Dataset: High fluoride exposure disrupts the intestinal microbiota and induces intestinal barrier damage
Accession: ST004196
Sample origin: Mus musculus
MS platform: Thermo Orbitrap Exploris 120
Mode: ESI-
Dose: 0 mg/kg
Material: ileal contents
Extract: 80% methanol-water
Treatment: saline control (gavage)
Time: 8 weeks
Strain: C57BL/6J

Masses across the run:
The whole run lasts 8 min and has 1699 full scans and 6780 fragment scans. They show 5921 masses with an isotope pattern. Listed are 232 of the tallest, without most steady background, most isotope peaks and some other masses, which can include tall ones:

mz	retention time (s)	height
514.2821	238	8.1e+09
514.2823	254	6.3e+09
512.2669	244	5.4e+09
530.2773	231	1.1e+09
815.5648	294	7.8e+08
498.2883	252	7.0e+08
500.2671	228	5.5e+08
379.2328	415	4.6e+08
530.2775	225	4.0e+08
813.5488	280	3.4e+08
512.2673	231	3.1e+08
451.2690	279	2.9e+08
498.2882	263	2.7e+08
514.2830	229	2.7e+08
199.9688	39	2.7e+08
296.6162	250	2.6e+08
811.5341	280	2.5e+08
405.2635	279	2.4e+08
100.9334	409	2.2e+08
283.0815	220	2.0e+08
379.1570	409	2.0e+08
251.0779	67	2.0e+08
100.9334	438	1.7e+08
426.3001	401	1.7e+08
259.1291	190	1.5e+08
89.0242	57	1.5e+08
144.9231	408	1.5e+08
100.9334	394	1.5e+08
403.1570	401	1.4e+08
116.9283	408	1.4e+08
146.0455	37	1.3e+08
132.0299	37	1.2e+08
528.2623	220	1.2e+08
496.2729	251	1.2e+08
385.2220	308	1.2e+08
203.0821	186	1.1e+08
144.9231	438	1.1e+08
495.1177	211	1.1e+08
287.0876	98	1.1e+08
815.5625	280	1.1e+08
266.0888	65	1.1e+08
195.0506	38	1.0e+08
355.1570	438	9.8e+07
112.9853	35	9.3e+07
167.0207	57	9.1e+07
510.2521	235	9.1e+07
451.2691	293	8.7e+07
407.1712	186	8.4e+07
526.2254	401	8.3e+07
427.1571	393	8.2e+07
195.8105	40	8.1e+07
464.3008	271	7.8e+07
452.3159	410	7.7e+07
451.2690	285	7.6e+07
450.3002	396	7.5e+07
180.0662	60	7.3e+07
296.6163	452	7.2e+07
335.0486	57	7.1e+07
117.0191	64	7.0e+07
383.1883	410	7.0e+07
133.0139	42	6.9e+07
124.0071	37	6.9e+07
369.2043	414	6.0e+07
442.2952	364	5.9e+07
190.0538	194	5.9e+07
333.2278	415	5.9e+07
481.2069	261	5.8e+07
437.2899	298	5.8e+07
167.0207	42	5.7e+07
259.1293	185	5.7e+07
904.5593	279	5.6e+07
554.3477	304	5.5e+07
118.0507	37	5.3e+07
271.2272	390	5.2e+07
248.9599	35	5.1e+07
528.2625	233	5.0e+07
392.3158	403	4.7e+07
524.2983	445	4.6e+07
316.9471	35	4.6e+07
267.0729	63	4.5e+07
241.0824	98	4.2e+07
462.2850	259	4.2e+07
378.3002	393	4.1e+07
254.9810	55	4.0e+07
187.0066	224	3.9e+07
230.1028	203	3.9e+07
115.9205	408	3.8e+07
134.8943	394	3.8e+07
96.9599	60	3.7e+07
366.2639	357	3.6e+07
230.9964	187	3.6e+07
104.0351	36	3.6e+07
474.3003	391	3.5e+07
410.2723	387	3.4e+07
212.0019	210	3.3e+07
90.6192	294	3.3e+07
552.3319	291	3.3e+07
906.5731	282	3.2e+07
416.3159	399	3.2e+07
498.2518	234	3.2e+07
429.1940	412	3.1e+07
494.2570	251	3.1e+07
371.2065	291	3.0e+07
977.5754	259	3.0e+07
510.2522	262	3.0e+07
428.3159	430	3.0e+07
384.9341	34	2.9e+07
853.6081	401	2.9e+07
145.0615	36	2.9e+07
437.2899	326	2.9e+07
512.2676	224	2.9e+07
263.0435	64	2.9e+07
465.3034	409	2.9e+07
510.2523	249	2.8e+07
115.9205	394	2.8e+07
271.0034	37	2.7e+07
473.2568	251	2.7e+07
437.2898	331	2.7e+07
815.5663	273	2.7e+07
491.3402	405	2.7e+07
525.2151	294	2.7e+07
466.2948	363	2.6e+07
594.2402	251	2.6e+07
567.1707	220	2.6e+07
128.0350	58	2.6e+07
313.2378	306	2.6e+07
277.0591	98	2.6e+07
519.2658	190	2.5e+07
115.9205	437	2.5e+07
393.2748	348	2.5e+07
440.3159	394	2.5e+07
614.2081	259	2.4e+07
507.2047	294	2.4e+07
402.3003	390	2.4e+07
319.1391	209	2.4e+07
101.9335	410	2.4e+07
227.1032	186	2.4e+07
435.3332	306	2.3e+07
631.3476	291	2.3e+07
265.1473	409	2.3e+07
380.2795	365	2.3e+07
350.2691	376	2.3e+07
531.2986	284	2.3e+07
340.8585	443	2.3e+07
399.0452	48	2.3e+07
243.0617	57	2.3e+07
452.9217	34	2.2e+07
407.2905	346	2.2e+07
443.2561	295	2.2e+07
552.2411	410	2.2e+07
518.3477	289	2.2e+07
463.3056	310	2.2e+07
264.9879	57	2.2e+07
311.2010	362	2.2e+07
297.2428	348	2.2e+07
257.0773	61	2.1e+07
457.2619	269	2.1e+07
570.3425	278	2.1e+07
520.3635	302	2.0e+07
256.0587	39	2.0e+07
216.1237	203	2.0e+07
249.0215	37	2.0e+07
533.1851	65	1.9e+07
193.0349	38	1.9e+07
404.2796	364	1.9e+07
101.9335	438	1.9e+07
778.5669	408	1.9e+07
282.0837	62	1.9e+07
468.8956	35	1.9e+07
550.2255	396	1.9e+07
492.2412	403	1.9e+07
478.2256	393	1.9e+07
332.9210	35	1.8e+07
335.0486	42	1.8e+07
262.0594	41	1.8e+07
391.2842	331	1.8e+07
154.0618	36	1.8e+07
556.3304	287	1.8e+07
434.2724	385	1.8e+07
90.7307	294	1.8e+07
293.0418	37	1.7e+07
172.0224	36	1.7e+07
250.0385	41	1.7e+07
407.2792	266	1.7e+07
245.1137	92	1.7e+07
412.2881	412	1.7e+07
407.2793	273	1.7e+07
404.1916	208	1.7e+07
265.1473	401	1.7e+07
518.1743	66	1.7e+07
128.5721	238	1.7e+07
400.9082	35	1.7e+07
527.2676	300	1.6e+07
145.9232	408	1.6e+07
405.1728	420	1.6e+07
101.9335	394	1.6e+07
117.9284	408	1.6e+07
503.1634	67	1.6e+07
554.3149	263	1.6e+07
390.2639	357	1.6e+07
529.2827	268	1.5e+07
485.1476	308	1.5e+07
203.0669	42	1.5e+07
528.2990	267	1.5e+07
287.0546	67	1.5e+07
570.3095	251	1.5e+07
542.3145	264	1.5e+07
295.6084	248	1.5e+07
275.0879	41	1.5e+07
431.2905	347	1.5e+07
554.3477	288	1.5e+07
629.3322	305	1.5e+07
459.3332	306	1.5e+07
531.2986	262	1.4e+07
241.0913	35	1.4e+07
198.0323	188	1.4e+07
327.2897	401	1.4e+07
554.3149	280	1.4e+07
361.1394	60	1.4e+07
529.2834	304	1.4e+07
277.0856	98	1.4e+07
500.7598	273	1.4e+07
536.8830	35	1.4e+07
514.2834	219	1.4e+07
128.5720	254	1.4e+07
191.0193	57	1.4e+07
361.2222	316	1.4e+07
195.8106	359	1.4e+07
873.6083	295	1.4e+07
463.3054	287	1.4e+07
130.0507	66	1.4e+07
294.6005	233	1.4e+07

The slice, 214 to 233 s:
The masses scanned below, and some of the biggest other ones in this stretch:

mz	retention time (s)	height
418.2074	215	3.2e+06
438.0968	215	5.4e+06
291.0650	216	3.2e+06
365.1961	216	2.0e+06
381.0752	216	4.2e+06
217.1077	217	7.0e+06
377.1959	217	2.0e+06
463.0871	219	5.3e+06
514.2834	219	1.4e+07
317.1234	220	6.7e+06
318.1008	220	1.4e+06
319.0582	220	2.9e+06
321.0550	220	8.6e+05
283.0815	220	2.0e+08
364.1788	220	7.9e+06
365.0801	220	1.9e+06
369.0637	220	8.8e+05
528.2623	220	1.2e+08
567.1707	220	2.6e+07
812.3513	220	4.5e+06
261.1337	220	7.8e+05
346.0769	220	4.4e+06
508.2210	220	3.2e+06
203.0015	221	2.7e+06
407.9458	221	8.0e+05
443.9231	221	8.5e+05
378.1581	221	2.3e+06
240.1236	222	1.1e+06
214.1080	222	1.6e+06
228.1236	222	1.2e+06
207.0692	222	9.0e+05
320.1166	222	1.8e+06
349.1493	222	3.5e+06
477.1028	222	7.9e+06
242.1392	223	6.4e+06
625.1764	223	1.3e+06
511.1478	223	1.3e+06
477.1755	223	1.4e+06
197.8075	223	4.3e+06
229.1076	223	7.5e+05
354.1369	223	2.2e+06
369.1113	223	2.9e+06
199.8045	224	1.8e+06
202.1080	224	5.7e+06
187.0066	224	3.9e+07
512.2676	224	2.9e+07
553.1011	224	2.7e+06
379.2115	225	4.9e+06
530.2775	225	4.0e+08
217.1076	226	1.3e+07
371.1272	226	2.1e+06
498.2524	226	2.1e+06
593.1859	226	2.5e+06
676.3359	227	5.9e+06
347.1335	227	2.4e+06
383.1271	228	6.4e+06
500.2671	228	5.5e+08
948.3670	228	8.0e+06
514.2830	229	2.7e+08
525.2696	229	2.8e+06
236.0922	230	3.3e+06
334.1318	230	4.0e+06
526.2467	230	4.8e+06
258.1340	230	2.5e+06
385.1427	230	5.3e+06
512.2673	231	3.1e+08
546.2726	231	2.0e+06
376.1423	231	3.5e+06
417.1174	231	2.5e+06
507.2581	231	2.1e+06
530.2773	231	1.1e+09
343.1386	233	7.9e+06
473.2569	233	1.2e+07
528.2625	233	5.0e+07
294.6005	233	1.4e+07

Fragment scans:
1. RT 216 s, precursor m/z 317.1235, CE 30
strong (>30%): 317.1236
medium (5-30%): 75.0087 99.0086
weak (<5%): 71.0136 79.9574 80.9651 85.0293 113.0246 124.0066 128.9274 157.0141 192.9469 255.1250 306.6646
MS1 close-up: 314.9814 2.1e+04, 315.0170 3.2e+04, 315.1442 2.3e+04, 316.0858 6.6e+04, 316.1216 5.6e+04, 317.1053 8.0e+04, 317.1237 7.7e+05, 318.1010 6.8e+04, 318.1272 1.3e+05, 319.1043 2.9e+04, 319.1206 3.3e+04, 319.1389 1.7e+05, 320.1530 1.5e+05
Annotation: Likely formula C14H22O8 ([M-H]-, ion C14H21O8-).
Peak assignments:
- m/z 317.1236 C14H21O8- (precursor)
- m/z 157.0141 C6H5O5-
- m/z 113.0246 C5H5O3-
- m/z 99.0086 C4H3O3-
- m/z 85.0293 C4H5O2-
- m/z 75.0087 C2H3O3-
- m/z 71.0136 C3H3O2-

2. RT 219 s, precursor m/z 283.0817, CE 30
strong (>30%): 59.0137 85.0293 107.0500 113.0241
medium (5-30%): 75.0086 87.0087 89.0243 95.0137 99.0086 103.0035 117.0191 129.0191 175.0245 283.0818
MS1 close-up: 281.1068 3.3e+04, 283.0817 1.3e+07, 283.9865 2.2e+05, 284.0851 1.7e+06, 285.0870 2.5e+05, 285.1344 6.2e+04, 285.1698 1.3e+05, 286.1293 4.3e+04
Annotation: C13H16O7, seen as [M-H]-. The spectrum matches P-cresol glucuronide, Cc1ccc(OC2OC(C(=O)O)C(O)C(O)C2O)cc1 (MSI level 2). No standard was run, so an isomer is possible.
Peak assignments:
- m/z 283.0818 C13H15O7- (precursor)
- m/z 175.0245 C6H7O6-
- m/z 129.0191 C5H5O4-
- m/z 117.0191 C4H5O4-
- m/z 113.0241 C5H5O3-
- m/z 107.0500 C7H7O-
- m/z 103.0035 C3H3O4-
- m/z 99.0086 C4H3O3-
- m/z 95.0137 C5H3O2-
- m/z 89.0243 C3H5O3-
- m/z 87.0087 C3H3O3-
- m/z 85.0293 C4H5O2-
- m/z 75.0086 C2H3O3-
- m/z 59.0137 C2H3O2-

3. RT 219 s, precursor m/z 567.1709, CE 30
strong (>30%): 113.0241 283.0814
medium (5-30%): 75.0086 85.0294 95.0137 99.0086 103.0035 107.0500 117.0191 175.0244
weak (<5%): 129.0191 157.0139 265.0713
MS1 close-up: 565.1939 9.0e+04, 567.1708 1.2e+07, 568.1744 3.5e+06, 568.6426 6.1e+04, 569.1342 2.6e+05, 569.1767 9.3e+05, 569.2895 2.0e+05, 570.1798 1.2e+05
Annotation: Comes out with scan 2, and the two masses fit one molecule, C13H16O7, as [M-H]- there and [2M-H]- here. That would make the ion C26H31O14-.
Peak assignments:
- m/z 283.0814 C13H15O7-
- m/z 265.0713 C13H13O6-
- m/z 175.0244 C6H7O6-
- m/z 157.0139 C6H5O5-
- m/z 129.0191 C5H5O4-
- m/z 117.0191 C4H5O4-
- m/z 113.0241 C5H5O3-
- m/z 107.0500 C7H7O-
- m/z 103.0035 C3H3O4-
- m/z 99.0086 C4H3O3-
- m/z 95.0137 C5H3O2-
- m/z 85.0294 C4H5O2-
- m/z 75.0086 C2H3O3-

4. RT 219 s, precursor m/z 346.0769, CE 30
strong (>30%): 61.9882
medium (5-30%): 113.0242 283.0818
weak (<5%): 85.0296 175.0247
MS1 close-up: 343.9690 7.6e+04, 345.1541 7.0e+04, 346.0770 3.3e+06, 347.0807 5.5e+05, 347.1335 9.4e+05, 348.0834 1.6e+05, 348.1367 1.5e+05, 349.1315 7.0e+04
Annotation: Elutes with scan 2, and together they fit one molecule, C13H16O7, as [M-H]- there and [M+NO3]- here. So this ion is probably C13H16NO10-.
Peak assignments:
- m/z 175.0247 C6H7O6-
- m/z 113.0242 C5H5O3-
- m/z 85.0296 C4H5O2-

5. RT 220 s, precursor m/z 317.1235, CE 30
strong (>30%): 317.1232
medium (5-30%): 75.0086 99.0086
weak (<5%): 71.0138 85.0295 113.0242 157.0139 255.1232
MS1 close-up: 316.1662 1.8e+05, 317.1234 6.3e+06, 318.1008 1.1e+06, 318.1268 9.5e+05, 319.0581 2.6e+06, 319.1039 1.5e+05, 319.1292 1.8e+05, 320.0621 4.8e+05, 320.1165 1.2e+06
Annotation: Likely formula C14H22O8 ([M-H]-, ion C14H21O8-).
Peak assignments:
- m/z 317.1232 C14H21O8- (precursor)
- m/z 255.1232 C13H19O5-
- m/z 157.0139 C6H5O5-
- m/z 113.0242 C5H5O3-
- m/z 99.0086 C4H3O3-
- m/z 85.0295 C4H5O2-
- m/z 75.0086 C2H3O3-
- m/z 71.0138 C3H3O2-

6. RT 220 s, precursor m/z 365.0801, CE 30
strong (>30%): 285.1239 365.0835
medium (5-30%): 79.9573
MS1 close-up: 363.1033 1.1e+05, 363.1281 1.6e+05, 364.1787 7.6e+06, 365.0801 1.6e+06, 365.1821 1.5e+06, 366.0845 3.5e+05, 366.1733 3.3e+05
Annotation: Likely formula C16H18N2O6S ([M-H]-, ion C16H17N2O6S-).
Peak assignments:
- m/z 365.0835 C16H17N2O6S- (precursor)
- m/z 285.1239 C16H17N2O3-

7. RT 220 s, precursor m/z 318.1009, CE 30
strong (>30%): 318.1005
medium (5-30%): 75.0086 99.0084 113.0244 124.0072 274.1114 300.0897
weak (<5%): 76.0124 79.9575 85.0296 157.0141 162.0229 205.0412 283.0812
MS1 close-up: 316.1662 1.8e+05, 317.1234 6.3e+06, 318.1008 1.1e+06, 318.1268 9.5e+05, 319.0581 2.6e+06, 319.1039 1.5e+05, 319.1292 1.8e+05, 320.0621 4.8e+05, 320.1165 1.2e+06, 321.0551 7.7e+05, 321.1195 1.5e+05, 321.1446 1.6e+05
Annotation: Level 4: C13H21NO6S | [M-H]-.
Peak assignments:
- m/z 318.1005 C13H20NO6S- (precursor)
- m/z 300.0897 C13H18NO5S-
- m/z 274.1114 C12H20NO4S-
- m/z 162.0229 C5H8NO3S-
- m/z 157.0141 C6H5O5-
- m/z 124.0072 C2H6NO3S-
- m/z 113.0244 C5H5O3-
- m/z 99.0084 C4H3O3-
- m/z 85.0296 C4H5O2-
- m/z 75.0086 C2H3O3-

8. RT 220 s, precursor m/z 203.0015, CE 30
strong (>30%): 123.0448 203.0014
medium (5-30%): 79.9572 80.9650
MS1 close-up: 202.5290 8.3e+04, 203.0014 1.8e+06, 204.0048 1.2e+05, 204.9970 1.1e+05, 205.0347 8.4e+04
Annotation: Likely formula C7H8O5S ([M-H]-, ion C7H7O5S-).
Peak assignments:
- m/z 203.0014 C7H7O5S- (precursor)
- m/z 123.0448 C7H7O2-
- m/z 80.9650 HO3S-

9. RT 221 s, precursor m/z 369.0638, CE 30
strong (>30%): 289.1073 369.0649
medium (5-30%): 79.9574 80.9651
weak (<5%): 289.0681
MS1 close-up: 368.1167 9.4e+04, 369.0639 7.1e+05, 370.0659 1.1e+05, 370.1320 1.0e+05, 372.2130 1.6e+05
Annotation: Mass differences fit SO3 to 289.1073. Candidate ion formulas, none certain: C16H17O8S-, score 0.32. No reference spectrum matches.

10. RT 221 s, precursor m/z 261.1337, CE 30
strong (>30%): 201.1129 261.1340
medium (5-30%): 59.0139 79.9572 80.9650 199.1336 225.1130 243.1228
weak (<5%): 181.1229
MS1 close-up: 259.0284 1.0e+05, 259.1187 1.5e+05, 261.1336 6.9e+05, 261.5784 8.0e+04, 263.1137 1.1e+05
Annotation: Ion formula C12H21O6-; adduct and structure open.
Peak assignments:
- m/z 261.1340 C12H21O6- (precursor)
- m/z 243.1228 C12H19O5-
- m/z 225.1130 C12H17O4-
- m/z 201.1129 C10H17O4-
- m/z 199.1336 C11H19O3-
- m/z 181.1229 C11H17O2-
- m/z 59.0139 C2H3O2-

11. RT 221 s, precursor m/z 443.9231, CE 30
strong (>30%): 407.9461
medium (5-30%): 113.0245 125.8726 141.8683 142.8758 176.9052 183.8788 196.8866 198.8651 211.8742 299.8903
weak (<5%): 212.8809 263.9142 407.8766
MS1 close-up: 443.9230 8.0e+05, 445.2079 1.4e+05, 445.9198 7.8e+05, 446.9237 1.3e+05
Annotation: Reads as inorganic or metal-containing ion.

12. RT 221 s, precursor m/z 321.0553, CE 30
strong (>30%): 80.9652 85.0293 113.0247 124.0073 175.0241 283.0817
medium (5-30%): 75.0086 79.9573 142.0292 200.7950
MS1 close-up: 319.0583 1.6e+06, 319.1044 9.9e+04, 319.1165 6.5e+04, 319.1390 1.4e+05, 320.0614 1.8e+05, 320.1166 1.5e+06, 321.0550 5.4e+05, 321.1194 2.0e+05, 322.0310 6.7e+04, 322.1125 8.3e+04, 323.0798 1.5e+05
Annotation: [M+Cl]- of C13H16O7; a weak lead is P-cresol glucuronide, Cc1ccc(OC2OC(C(=O)O)C(O)C(O)C2O)cc1 or something close to it. The selected precursor is its M+2 isotope peak.

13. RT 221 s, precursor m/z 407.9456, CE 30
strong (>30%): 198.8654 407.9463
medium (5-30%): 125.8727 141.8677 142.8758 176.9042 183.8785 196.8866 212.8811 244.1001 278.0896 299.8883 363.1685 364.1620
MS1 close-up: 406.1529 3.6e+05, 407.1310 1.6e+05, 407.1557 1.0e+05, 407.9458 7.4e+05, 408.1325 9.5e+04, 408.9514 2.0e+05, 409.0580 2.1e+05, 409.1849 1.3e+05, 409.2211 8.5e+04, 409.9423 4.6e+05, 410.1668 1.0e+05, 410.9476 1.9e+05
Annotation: Reads as inorganic or metal-containing ion.

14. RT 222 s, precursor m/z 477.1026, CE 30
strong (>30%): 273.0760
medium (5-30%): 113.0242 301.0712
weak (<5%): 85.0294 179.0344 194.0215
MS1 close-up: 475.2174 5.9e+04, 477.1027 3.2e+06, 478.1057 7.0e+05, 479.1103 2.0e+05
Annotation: Likely formula C22H22O12 ([M-H]-, ion C22H21O12-).
Peak assignments:
- m/z 301.0712 C16H13O6-
- m/z 273.0760 C15H13O5-
- m/z 179.0344 C9H7O4-
- m/z 113.0242 C5H5O3-
- m/z 85.0294 C4H5O2-

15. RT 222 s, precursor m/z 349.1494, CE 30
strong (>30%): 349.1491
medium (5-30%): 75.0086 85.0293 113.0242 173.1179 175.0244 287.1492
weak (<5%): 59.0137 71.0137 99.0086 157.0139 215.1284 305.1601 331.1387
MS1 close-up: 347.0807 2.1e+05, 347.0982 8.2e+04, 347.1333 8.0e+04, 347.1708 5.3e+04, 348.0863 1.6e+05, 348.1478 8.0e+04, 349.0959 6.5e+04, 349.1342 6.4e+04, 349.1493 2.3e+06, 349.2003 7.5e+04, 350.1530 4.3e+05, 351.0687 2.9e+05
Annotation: Ion formula C15H25O9-; adduct and structure open.
Peak assignments:
- m/z 349.1491 C15H25O9- (precursor)
- m/z 331.1387 C15H23O8-
- m/z 305.1601 C14H25O7-
- m/z 287.1492 C14H23O6-
- m/z 215.1284 C11H19O4-
- m/z 175.0244 C6H7O6-
- m/z 173.1179 C9H17O3-
- m/z 157.0139 C6H5O5-
- m/z 113.0242 C5H5O3-
- m/z 99.0086 C4H3O3-
- m/z 85.0293 C4H5O2-
- m/z 75.0086 C2H3O3-
- m/z 71.0137 C3H3O2-
- m/z 59.0137 C2H3O2-

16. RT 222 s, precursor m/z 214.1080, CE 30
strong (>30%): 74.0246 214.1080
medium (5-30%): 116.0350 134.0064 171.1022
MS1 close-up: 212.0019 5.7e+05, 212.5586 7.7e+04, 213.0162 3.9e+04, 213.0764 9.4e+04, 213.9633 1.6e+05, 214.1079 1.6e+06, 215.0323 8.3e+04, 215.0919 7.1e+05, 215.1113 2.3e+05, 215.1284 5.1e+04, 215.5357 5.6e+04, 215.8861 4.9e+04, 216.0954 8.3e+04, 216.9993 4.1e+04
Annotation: Likely formula C10H17NO4 ([M-H]-, ion C10H16NO4-). Likely class: Carboxylic acids and derivatives.
Peak assignments:
- m/z 214.1080 C10H16NO4- (precursor)
- m/z 171.1022 C9H15O3-
- m/z 116.0350 C4H6NO3-
- m/z 74.0246 C2H4NO2-

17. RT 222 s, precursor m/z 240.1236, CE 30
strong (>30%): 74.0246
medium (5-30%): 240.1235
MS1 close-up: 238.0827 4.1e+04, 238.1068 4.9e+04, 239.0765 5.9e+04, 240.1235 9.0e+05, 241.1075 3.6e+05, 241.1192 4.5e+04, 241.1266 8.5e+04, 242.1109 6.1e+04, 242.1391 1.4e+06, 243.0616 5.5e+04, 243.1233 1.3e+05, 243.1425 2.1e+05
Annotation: Likely formula C12H19NO4 ([M-H]-, ion C12H18NO4-).
Peak assignments:
- m/z 240.1235 C12H18NO4- (precursor)
- m/z 74.0246 C2H4NO2-

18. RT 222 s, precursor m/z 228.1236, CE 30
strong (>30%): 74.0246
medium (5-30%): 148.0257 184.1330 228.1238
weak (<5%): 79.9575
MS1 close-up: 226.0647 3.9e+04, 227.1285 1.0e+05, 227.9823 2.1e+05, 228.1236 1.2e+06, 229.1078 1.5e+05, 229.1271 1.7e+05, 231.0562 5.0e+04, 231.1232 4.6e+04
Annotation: Likely formula C11H19NO4 ([M-H]-, ion C11H18NO4-).
Structure candidates for C11H19NO4 [M-H]-, most likely first:
- CCC(=O)CCCCCC(=O)NCC(=O)O (in silico) 0.12
- something else 0.88
Peak assignments:
- m/z 228.1238 C11H18NO4- (precursor)
- m/z 184.1330 C10H18NO2-
- m/z 74.0246 C2H4NO2-

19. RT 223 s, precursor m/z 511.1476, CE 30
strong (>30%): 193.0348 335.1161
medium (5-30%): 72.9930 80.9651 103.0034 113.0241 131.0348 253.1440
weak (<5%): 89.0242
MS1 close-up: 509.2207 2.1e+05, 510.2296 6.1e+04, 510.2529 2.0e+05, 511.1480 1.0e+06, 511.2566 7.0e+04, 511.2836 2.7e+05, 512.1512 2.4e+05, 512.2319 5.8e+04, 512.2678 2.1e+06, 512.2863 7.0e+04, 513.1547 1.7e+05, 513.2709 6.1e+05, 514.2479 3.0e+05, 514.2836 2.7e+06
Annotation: Mass differences fit C6H8O6 to 335.1161. Candidate ion formulas, none certain: C20H31O13S-, score 0.83. Under C20H31O13S-: assigned product ions: 335.1161 C14H23O7S-, 253.1440 C14H21O4-, 193.0348 C6H9O7-, 131.0348 C5H7O4-, 113.0241 C5H5O3-, 103.0034 C3H3O4-, 89.0242 C3H5O3-, 80.9651 HO3S-, 72.9930 C2HO3-. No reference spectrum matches.

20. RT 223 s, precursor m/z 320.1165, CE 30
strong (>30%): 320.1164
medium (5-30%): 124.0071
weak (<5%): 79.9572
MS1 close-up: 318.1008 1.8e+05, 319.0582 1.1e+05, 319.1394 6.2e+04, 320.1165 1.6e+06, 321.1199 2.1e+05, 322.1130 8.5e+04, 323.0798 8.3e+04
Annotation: Likely formula C13H23NO6S ([M-H]-, ion C13H22NO6S-).
Peak assignments:
- m/z 320.1164 C13H22NO6S- (precursor)
- m/z 124.0071 C2H6NO3S-

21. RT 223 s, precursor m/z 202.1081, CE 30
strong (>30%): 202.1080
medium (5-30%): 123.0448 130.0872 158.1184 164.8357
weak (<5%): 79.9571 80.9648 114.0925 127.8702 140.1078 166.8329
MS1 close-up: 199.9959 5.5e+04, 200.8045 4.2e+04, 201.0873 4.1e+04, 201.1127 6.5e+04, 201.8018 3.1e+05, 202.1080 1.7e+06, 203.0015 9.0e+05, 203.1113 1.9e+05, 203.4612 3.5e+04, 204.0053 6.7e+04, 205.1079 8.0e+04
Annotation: Ion formula C9H16NO4-; adduct and structure open. Likely class: Carboxylic acids and derivatives.
Peak assignments:
- m/z 202.1080 C9H16NO4- (precursor)
- m/z 158.1184 C8H16NO2-
- m/z 140.1078 C8H14NO-
- m/z 130.0872 C6H12NO2-
- m/z 123.0448 C7H7O2-
- m/z 114.0925 C6H12NO-

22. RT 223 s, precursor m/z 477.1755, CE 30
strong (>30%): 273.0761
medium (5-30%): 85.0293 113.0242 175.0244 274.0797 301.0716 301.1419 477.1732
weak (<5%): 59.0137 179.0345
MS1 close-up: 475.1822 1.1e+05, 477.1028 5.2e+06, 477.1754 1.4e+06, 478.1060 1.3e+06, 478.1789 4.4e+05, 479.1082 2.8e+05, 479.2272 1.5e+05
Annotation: Likely formula C24H30O10 ([M-H]-, ion C24H29O10-). The spectrum may be mixed.
Peak assignments:
- m/z 477.1732 C24H29O10- (precursor)
- m/z 301.0716 C16H13O6-
- m/z 273.0761 C15H13O5-
- m/z 179.0345 C9H7O4-
- m/z 175.0244 C6H7O6-
- m/z 113.0242 C5H5O3-
- m/z 85.0293 C4H5O2-
- m/z 59.0137 C2H3O2-

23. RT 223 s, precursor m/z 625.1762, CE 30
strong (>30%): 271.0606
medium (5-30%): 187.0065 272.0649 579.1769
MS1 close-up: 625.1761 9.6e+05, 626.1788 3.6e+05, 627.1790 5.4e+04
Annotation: Ion formula C28H33O16-; adduct and structure open. This ion alone may not settle the call.
Peak assignments:
- m/z 271.0606 C15H11O5-

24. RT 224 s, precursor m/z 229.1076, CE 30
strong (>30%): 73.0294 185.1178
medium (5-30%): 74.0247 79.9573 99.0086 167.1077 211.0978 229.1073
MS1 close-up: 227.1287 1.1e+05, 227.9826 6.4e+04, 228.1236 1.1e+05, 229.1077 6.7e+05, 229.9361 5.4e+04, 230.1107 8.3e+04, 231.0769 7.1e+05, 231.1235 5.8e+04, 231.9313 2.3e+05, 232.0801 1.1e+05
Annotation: Likely formula C11H18O5 ([M-H]-, ion C11H17O5-).
Peak assignments:
- m/z 229.1073 C11H17O5- (precursor)
- m/z 211.0978 C11H15O4-
- m/z 185.1178 C10H17O3-
- m/z 167.1077 C10H15O2-
- m/z 99.0086 C4H3O3-
- m/z 73.0294 C3H5O2-

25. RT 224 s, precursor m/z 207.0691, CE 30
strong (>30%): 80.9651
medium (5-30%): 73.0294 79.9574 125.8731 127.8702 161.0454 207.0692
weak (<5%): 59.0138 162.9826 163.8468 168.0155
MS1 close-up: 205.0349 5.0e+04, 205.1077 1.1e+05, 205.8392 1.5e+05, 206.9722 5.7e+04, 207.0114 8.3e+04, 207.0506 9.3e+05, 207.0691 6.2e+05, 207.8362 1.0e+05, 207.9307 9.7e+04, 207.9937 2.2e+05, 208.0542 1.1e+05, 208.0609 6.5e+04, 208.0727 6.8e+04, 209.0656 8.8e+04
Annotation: Candidate ion formulas, none certain: C8H15O4S-, score 0.77. The first would be C8H16O4S as [M-H]-. Under C8H15O4S-: fragment formulas: 80.9651 HO3S-, 73.0294 C3H5O2-, 59.0138 C2H3O2-. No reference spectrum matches. The spectrum may be mixed.

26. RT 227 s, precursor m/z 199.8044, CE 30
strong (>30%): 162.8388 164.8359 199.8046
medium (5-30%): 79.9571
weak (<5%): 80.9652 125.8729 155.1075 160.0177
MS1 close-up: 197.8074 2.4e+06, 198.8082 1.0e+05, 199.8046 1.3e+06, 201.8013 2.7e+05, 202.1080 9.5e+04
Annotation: Reads as inorganic or metal-containing ion.

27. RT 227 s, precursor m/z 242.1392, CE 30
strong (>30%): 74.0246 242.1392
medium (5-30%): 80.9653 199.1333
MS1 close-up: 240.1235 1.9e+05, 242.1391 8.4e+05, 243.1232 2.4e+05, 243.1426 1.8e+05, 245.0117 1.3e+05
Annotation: Likely formula C12H21NO4 ([M-H]-, ion C12H20NO4-). Likely class: Carboxylic acids and derivatives.
Peak assignments:
- m/z 242.1392 C12H20NO4- (precursor)
- m/z 199.1333 C11H19O3-
- m/z 74.0246 C2H4NO2-

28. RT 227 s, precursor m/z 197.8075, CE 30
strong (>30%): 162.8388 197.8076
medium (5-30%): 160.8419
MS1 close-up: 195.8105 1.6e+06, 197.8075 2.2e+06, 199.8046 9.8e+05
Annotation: Reads as inorganic or metal-containing ion.

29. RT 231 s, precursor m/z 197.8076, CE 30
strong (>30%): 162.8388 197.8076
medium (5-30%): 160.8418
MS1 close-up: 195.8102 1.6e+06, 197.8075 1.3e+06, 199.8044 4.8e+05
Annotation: Reads as inorganic or metal-containing ion. This scan alone may not settle the call.

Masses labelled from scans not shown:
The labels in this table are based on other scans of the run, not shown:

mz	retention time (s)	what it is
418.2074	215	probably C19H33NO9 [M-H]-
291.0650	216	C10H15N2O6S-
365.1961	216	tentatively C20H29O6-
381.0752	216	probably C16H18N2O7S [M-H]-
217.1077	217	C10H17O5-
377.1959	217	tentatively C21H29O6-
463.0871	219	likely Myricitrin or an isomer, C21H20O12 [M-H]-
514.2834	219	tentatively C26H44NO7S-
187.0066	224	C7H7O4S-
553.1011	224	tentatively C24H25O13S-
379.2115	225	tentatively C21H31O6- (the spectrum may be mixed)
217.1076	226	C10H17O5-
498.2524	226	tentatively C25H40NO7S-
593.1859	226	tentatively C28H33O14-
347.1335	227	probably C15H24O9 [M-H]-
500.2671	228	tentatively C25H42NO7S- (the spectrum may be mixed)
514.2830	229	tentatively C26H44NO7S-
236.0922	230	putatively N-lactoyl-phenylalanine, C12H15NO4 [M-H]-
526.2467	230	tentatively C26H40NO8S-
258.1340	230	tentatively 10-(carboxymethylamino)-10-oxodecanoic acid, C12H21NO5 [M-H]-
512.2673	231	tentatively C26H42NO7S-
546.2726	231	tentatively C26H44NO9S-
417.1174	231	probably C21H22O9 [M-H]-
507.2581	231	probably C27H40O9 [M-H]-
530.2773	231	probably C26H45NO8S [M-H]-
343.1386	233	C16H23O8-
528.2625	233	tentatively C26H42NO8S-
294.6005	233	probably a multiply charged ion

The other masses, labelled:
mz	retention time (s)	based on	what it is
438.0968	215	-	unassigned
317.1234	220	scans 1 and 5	probably C14H22O8 [M-H]-
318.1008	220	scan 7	probably C13H21NO6S [M-H]-
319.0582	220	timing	probably [M+Cl]- of the molecule that gives 283.0815 (putatively P-cresol glucuronide or an isomer)
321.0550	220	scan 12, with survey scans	probably an isotope peak of 319.0582
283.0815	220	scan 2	putatively P-cresol glucuronide or an isomer, C13H16O7 [M-H]-
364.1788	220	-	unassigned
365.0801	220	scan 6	probably C16H18N2O6S [M-H]-
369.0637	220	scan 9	unassigned
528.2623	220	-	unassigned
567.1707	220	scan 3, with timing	probably [2M-H]- of the molecule that gives 283.0815 (putatively P-cresol glucuronide or an isomer)
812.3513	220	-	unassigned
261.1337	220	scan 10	C12H21O6-
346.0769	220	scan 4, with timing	probably [M+NO3]- of the molecule that gives 283.0815 (putatively P-cresol glucuronide or an isomer)
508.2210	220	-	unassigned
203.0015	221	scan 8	probably C7H8O5S [M-H]-
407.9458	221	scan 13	probably an inorganic or metal-containing ion
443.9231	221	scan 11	probably an inorganic or metal-containing ion
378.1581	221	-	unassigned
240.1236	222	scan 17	probably C12H19NO4 [M-H]-
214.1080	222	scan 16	probably C10H17NO4 [M-H]-
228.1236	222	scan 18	probably C11H19NO4 [M-H]-
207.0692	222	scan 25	unassigned
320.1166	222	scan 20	probably C13H23NO6S [M-H]-
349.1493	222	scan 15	C15H25O9-
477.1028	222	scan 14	probably C22H22O12 [M-H]-
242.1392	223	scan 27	probably C12H21NO4 [M-H]-
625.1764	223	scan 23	probably C28H33O16-
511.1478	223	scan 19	unassigned
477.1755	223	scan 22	probably C24H30O10 [M-H]- (the spectrum may be mixed)
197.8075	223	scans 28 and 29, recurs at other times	probably an inorganic or metal-containing ion (perhaps background, or a peak's tail)
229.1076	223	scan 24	probably C11H18O5 [M-H]-
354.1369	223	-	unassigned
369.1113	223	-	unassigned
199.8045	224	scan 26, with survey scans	probably an isotope peak of 197.8075
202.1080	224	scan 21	C9H16NO4-
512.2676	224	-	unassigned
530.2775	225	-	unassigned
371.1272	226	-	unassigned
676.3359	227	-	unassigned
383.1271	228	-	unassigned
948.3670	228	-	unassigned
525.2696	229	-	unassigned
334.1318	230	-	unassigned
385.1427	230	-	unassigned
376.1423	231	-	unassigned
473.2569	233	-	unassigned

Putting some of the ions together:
- At 220 s, 4 masses probably come from one molecule, putatively P-cresol glucuronide or an isomer (C13H16O7): 283.0815 [M-H]-, 319.0582 [M+Cl]-, 346.0769 [M+NO3]- and 567.1707 [2M-H]-.